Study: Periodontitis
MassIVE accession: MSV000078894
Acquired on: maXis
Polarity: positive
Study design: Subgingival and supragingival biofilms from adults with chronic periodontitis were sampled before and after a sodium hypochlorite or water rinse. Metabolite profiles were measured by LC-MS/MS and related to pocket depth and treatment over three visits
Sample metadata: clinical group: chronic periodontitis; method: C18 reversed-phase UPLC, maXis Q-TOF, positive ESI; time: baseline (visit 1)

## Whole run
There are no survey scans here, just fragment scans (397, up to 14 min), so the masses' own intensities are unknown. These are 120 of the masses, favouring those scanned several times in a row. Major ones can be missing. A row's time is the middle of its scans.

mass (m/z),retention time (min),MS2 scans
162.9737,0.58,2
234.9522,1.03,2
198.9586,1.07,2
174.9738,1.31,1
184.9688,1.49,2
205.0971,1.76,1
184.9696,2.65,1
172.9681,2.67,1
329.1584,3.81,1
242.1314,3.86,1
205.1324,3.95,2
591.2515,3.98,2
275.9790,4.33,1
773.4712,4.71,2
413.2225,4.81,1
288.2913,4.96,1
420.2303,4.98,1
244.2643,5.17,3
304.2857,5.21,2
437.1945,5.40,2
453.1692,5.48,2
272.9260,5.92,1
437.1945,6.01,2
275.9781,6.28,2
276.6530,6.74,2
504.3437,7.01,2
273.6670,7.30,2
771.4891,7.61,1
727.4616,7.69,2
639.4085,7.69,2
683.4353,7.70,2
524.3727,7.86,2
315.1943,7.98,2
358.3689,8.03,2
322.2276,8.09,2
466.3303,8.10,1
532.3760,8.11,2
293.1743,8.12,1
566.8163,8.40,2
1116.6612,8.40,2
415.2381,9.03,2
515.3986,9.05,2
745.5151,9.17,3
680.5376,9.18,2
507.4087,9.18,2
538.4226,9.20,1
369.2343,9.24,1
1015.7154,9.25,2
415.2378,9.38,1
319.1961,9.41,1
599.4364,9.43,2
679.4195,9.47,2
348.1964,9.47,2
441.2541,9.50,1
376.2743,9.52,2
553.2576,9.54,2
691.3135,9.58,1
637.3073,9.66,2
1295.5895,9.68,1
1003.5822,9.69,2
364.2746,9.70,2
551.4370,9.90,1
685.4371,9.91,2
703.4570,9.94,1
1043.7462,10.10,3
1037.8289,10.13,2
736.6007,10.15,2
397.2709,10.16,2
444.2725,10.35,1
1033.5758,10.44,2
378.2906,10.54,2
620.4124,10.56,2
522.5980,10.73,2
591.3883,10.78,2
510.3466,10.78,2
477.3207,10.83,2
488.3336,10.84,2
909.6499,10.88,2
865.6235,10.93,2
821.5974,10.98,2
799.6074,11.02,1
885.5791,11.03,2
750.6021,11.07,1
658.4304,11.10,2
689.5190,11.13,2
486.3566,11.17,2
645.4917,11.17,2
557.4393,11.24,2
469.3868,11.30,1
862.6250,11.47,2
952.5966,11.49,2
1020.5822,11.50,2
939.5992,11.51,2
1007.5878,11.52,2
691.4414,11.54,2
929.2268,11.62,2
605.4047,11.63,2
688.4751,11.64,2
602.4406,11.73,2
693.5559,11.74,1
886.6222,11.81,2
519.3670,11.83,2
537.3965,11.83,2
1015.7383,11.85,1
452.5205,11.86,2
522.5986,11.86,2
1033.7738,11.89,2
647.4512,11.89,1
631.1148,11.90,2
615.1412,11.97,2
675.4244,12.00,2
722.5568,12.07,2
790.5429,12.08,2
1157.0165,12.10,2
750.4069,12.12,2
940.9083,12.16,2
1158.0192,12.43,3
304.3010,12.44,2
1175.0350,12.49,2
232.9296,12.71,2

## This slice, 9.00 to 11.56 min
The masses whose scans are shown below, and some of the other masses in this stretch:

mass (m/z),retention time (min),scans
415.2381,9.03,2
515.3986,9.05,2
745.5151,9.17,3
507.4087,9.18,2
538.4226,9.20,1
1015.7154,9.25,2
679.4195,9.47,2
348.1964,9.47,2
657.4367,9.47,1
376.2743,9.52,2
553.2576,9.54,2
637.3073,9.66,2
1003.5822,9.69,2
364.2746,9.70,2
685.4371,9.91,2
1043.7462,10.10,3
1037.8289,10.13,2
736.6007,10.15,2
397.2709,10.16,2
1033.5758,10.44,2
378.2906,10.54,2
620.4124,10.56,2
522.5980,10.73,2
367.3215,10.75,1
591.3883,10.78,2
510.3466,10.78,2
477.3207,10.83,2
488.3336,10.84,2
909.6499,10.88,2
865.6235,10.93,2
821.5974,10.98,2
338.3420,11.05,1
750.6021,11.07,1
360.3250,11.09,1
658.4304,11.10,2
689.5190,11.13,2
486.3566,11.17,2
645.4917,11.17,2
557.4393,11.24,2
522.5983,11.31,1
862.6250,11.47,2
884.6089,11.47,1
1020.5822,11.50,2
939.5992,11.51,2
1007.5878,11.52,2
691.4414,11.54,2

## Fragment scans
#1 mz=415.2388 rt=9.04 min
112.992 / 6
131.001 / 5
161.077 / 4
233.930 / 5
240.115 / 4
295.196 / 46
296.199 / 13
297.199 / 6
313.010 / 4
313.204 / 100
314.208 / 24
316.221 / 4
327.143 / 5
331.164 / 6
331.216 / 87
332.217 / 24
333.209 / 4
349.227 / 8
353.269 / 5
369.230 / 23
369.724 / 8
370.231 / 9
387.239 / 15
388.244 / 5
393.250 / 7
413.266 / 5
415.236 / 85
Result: Formula candidates: C24H32FN2O3+ 0.12; C19H35N4O4S+ 0.09.

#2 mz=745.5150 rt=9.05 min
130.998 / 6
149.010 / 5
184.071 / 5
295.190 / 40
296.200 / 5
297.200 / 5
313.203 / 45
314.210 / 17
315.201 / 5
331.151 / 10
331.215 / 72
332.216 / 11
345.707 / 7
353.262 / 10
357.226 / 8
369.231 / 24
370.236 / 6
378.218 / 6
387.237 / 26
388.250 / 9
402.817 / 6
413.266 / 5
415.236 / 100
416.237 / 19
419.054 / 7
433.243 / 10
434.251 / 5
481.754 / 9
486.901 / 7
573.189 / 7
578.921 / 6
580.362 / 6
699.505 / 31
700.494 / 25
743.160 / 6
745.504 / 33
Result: Mass differences fit CH3NO to 700.494, CH2O2 to 699.505.

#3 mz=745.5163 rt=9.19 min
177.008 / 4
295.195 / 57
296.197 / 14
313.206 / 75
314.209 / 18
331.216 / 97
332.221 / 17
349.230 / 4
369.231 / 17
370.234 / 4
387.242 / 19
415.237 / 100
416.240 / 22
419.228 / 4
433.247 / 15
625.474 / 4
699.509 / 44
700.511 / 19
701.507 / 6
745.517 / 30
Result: Mass differences fit CH2O2 to 699.509. Formula candidates: C46H69N2O6+ 0.14.

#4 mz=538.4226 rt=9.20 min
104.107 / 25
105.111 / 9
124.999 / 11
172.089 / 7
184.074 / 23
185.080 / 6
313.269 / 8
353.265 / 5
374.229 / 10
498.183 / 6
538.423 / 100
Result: A weak lead: LPC O-20:0, C28H60NO6P, [M+H]+.
Annotated peaks:
  m/z 104.107 C5H14NO+
  m/z 124.999 C2H6O4P+
  m/z 538.423 C28H61NO6P+ (precursor)

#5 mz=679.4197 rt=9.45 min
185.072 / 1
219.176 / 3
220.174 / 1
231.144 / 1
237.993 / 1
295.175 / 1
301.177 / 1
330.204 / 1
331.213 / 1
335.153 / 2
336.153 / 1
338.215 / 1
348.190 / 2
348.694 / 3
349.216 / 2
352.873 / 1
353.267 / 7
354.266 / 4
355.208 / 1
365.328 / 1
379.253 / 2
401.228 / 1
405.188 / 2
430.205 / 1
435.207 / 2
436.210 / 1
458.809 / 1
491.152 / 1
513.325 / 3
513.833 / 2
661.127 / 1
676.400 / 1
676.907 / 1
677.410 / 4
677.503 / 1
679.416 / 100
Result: Composition C39H60NaO8+; not identified further. Another ion of the same compound would help confirm this.

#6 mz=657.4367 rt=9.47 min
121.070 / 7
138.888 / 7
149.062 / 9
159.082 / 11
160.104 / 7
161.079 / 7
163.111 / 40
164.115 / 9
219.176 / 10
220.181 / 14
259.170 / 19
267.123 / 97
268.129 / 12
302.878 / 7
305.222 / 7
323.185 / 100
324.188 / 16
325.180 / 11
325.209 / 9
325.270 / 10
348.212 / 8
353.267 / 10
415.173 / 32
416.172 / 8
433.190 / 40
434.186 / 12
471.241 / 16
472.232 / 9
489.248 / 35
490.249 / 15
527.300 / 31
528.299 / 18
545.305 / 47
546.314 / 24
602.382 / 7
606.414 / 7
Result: Tentatively CC(C)(C)c1cc(CCC(=O)OCC(CO)(CO)COC(=O)CCc2cc(C(C)(C)C)c(O)c(C(C)(C)C)c2)cc(C(C)(C)C)c1O (C39H60O8, [M+H]+). Class: Benzene and substituted derivatives.
Annotated peaks:
  m/z 149.062 C9H9O2+
  m/z 159.082 C11H11O+
  m/z 161.079 C7H13O4+
  m/z 163.111 C11H15O+
  m/z 219.176 C15H23O+
  m/z 259.170 C17H23O2+
  m/z 267.123 C14H19O5+
  m/z 323.185 C18H27O5+
  m/z 325.180 C21H25O3+
  m/z 353.267 C21H37O4+
  m/z 415.173 C23H27O7+
  m/z 433.190 C23H29O8+
  m/z 471.241 C27H35O7+
  m/z 489.248 C27H37O8+
  m/z 527.300 C31H43O7+
Candidates for C39H60O8 [M+H]+, with the chance of each:
  CC(C)(C)c1cc(CCC(=O)OCC(CO)(CO)COC(=O)CCc2cc(C(C)(C)C)c(O)c(C(C)(C)C)c2)cc(C(C)(C)C)c1O (0.60)
  CC(C)(C)c1cc(CCC(=O)OCC(C)(COC(=O)CCc2cc(C(C)(C)C)c(O)c(C(C)(C)C)c2)C(O)O)cc(C(C)(C)C)c1O (0.07)
  none of these (0.33)

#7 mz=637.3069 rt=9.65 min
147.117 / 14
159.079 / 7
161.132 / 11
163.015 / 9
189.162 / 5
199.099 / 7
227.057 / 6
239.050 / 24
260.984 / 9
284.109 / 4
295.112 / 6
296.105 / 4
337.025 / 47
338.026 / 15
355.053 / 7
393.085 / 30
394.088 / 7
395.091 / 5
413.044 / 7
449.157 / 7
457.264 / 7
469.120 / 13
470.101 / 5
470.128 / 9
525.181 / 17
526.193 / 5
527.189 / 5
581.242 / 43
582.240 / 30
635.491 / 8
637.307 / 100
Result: Tentative composition C33H51O8P2+.
Annotated peaks:
  m/z 147.117 C11H15+
  m/z 159.079 C11H11O+
  m/z 161.132 C12H17+
  m/z 163.015 C5H8O4P+
  m/z 189.162 C14H21+
  m/z 199.099 C10H15O4+
  m/z 260.984 C12H7O3P2+
  m/z 355.053 C15H17O6P2+
  m/z 393.085 C15H23O8P2+
  m/z 469.120 C21H27O8P2+
  m/z 525.181 C25H35O8P2+
  m/z 581.242 C29H43O8P2+ (loss of C4H8)
  m/z 637.307 C33H51O8P2+ (precursor)
Candidates for C33H50O8P2 [M+H]+, with the chance of each:
  CC(C)(C)c1ccc(OP2(=O)OCC3(CO2)COP(=O)(Oc2ccc(C(C)(C)C)cc2C(C)(C)C)OC3)c(C(C)(C)C)c1 (0.47)
  none of these (0.53)

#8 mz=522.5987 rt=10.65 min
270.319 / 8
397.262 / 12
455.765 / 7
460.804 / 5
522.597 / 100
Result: Tentative composition C36H76N+. A better scan would help confirm this.

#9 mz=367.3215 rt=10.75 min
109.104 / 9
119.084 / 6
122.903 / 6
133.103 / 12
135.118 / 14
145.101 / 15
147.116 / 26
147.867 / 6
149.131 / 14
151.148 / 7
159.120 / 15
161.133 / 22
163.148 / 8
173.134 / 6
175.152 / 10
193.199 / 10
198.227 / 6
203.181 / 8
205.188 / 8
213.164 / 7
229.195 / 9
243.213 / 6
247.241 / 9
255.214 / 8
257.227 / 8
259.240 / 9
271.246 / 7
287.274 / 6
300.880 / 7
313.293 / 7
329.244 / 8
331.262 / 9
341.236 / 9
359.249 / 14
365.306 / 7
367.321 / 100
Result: Mass differences fit 3 H2O to 313.293.

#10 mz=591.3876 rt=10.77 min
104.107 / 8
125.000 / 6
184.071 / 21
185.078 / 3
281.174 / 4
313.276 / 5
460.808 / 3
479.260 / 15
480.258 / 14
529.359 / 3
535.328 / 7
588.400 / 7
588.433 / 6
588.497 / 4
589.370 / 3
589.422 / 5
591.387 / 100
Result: Mass differences fit C4H8 to 535.328.

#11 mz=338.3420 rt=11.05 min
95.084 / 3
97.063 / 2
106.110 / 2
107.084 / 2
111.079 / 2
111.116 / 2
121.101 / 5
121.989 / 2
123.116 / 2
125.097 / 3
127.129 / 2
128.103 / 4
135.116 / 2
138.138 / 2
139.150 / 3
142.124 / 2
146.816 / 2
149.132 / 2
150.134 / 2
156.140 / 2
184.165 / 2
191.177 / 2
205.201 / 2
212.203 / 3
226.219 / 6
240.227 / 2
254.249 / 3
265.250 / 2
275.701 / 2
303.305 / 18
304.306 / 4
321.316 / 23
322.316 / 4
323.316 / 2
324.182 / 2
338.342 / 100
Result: Composition C22H44NO+; not identified further.
Annotated peaks:
  m/z 95.084 C7H11+
  m/z 107.084 C8H11+
  m/z 111.079 C7H11O+
  m/z 111.116 C8H15+
  m/z 121.101 C9H13+
  m/z 123.116 C9H15+
  m/z 125.097 C8H13O+
  m/z 135.116 C10H15+
  m/z 142.124 C8H16NO+
  m/z 149.132 C11H17+
  m/z 156.140 C9H18NO+
  m/z 212.203 C13H26NO+
  m/z 226.219 C14H28NO+
  m/z 254.249 C16H32NO+ (loss of C6H12)
  m/z 265.250 C18H33O+ (loss of C4H11N)
  m/z 303.305 C22H39+ (loss of H2O + NH3)
  m/z 321.316 C22H41O+ (loss of NH3)
  m/z 338.342 C22H44NO+ (precursor)

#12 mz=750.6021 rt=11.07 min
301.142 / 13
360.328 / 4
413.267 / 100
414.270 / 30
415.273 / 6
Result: Formula candidates: C41H85NO8P+ 0.42.

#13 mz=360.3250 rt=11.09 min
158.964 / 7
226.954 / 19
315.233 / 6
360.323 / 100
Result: Composition C22H43NNaO+; not identified further. Another ion of the same compound would help confirm this.

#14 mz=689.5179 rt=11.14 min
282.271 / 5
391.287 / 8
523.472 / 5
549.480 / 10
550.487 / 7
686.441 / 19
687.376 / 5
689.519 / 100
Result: Tentative composition C38H74O8P+. A better scan would help confirm this.

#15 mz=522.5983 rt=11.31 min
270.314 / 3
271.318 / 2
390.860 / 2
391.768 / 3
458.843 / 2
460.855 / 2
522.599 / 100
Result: Tentative composition C36H76N+.

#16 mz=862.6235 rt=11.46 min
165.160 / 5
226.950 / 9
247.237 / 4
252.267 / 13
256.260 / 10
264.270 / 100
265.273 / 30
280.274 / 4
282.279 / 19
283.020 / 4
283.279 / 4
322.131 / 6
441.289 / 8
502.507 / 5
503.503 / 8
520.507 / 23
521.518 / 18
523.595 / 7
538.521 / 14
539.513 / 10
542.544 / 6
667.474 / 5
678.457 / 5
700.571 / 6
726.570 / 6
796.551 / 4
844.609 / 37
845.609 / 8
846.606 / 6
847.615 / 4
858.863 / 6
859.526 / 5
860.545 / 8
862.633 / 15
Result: A weak lead: Hex2Cer 34:1;O2, C46H87NO13, [M+H]+.
Annotated peaks:
  m/z 252.267 C17H34N+
  m/z 264.270 C18H34N+
  m/z 282.279 C18H36NO+
  m/z 322.131 C16H20NO6+
  m/z 520.507 C34H66NO2+
  m/z 538.521 C34H68NO3+
  m/z 700.571 C40H78NO8+
  m/z 796.551 C44H78NO11+
  m/z 844.609 C46H86NO12+ (loss of H2O)
  m/z 862.633 C46H88NO13+ (precursor)

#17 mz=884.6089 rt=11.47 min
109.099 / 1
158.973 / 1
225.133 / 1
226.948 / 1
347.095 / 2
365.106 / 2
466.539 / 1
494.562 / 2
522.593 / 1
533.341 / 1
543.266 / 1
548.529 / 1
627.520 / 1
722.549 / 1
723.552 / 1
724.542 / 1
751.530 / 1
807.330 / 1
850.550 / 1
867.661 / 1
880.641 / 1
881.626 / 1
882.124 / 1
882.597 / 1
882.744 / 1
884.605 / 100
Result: Elutes with scan 16, and together they fit one molecule, C46H87NO13, as [M+H]+ there and [M+Na]+ here. So this ion is probably C46H87NNaO13+.
Annotated peaks:
  m/z 225.133 C9H21O6+
  m/z 466.539 C32H68N+
  m/z 494.562 C34H72N+
  m/z 522.593 C36H76N+
  m/z 533.341 C29H50NaO7+
  m/z 884.605 C46H87NNaO13+ (precursor)

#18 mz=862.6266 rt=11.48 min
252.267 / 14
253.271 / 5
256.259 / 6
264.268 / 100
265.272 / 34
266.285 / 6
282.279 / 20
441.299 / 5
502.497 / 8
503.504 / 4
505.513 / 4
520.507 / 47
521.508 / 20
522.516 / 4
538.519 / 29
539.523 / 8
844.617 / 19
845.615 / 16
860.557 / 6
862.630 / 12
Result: A weak lead: Hex2Cer 34:1;O2, C46H87NO13, [M+H]+.
Annotated peaks:
  m/z 252.267 C17H34N+
  m/z 264.268 C18H34N+
  m/z 266.285 C18H36N+
  m/z 282.279 C18H36NO+
  m/z 441.299 C28H41O4+
  m/z 502.497 C34H64NO+
  m/z 520.507 C34H66NO2+
  m/z 538.519 C34H68NO3+
  m/z 844.617 C46H86NO12+ (loss of H2O)
  m/z 862.630 C46H88NO13+ (precursor)

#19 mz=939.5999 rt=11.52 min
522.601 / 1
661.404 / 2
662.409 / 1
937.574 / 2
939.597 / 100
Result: Tentative composition C56H84NaO10+. A better scan would help confirm this.

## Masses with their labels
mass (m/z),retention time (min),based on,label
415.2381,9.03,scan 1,unlabelled
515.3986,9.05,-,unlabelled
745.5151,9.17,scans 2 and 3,unlabelled
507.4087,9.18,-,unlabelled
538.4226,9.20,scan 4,"tentatively LPC O-20:0, C28H60NO6P [M+H]+"
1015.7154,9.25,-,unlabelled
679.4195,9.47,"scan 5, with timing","probably [M+Na]+ of the molecule that gives 657.4367 (C39H60O8), usually a lab contaminant"
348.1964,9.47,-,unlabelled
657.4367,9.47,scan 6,"tentatively CC(C)(C)c1cc(CCC(=O)OCC(CO)(CO)COC(=O)CCc2cc(C(C)(C)C)c(O)c(C(C)(C)C)c2)cc(C(C)(C)C)c1O, C39H60O8 [M+H]+, usually a lab contaminant"
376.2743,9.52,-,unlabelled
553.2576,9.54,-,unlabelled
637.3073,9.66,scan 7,tentatively C33H51O8P2+
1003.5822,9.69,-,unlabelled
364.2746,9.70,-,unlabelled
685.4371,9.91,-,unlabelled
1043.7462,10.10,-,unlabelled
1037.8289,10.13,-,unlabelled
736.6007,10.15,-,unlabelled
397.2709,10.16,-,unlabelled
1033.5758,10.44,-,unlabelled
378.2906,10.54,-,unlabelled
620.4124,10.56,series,"likely an ethoxylated polymer, in a series 44.026 Da apart in neutral mass"
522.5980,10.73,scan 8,tentatively C36H76N+
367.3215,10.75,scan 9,unlabelled
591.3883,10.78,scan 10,unlabelled
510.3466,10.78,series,"likely an ethoxylated polymer, in a series 44.026 Da apart in neutral mass"
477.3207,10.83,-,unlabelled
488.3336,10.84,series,"likely an ethoxylated polymer, in a series 44.026 Da apart in neutral mass"
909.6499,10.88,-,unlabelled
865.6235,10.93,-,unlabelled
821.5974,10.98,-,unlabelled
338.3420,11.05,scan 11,C22H44NO+
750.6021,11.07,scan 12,unlabelled
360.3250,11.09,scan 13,probably C22H43NNaO+
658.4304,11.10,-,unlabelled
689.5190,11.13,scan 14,tentatively C38H74O8P+
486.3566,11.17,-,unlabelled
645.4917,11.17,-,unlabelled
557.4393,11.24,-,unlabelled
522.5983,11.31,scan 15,tentatively C36H76N+
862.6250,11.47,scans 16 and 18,"tentatively Hex2Cer 34:1;O2, C46H87NO13 [M+H]+"
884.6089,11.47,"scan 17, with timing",probably [M+Na]+ of the molecule that gives 862.6250 (tentatively Hex2Cer 34:1;O2)
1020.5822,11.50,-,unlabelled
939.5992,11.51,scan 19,tentatively C56H84NaO10+
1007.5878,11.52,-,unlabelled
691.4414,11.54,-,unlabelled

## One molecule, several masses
- At 9.47 min, 2 masses probably come from one molecule, tentatively CC(C)(C)c1cc(CCC(=O)OCC(CO)(CO)COC(=O)CCc2cc(C(C)(C)C)c(O)c(C(C)(C)C)c2)cc(C(C)(C)C)c1O (C39H60O8), usually a lab contaminant: 657.4367 [M+H]+ and 679.4195 [M+Na]+.
- At 11.47 min, 2 masses probably come from one molecule, tentatively Hex2Cer 34:1;O2 (C46H87NO13): 862.6250 [M+H]+ and 884.6089 [M+Na]+.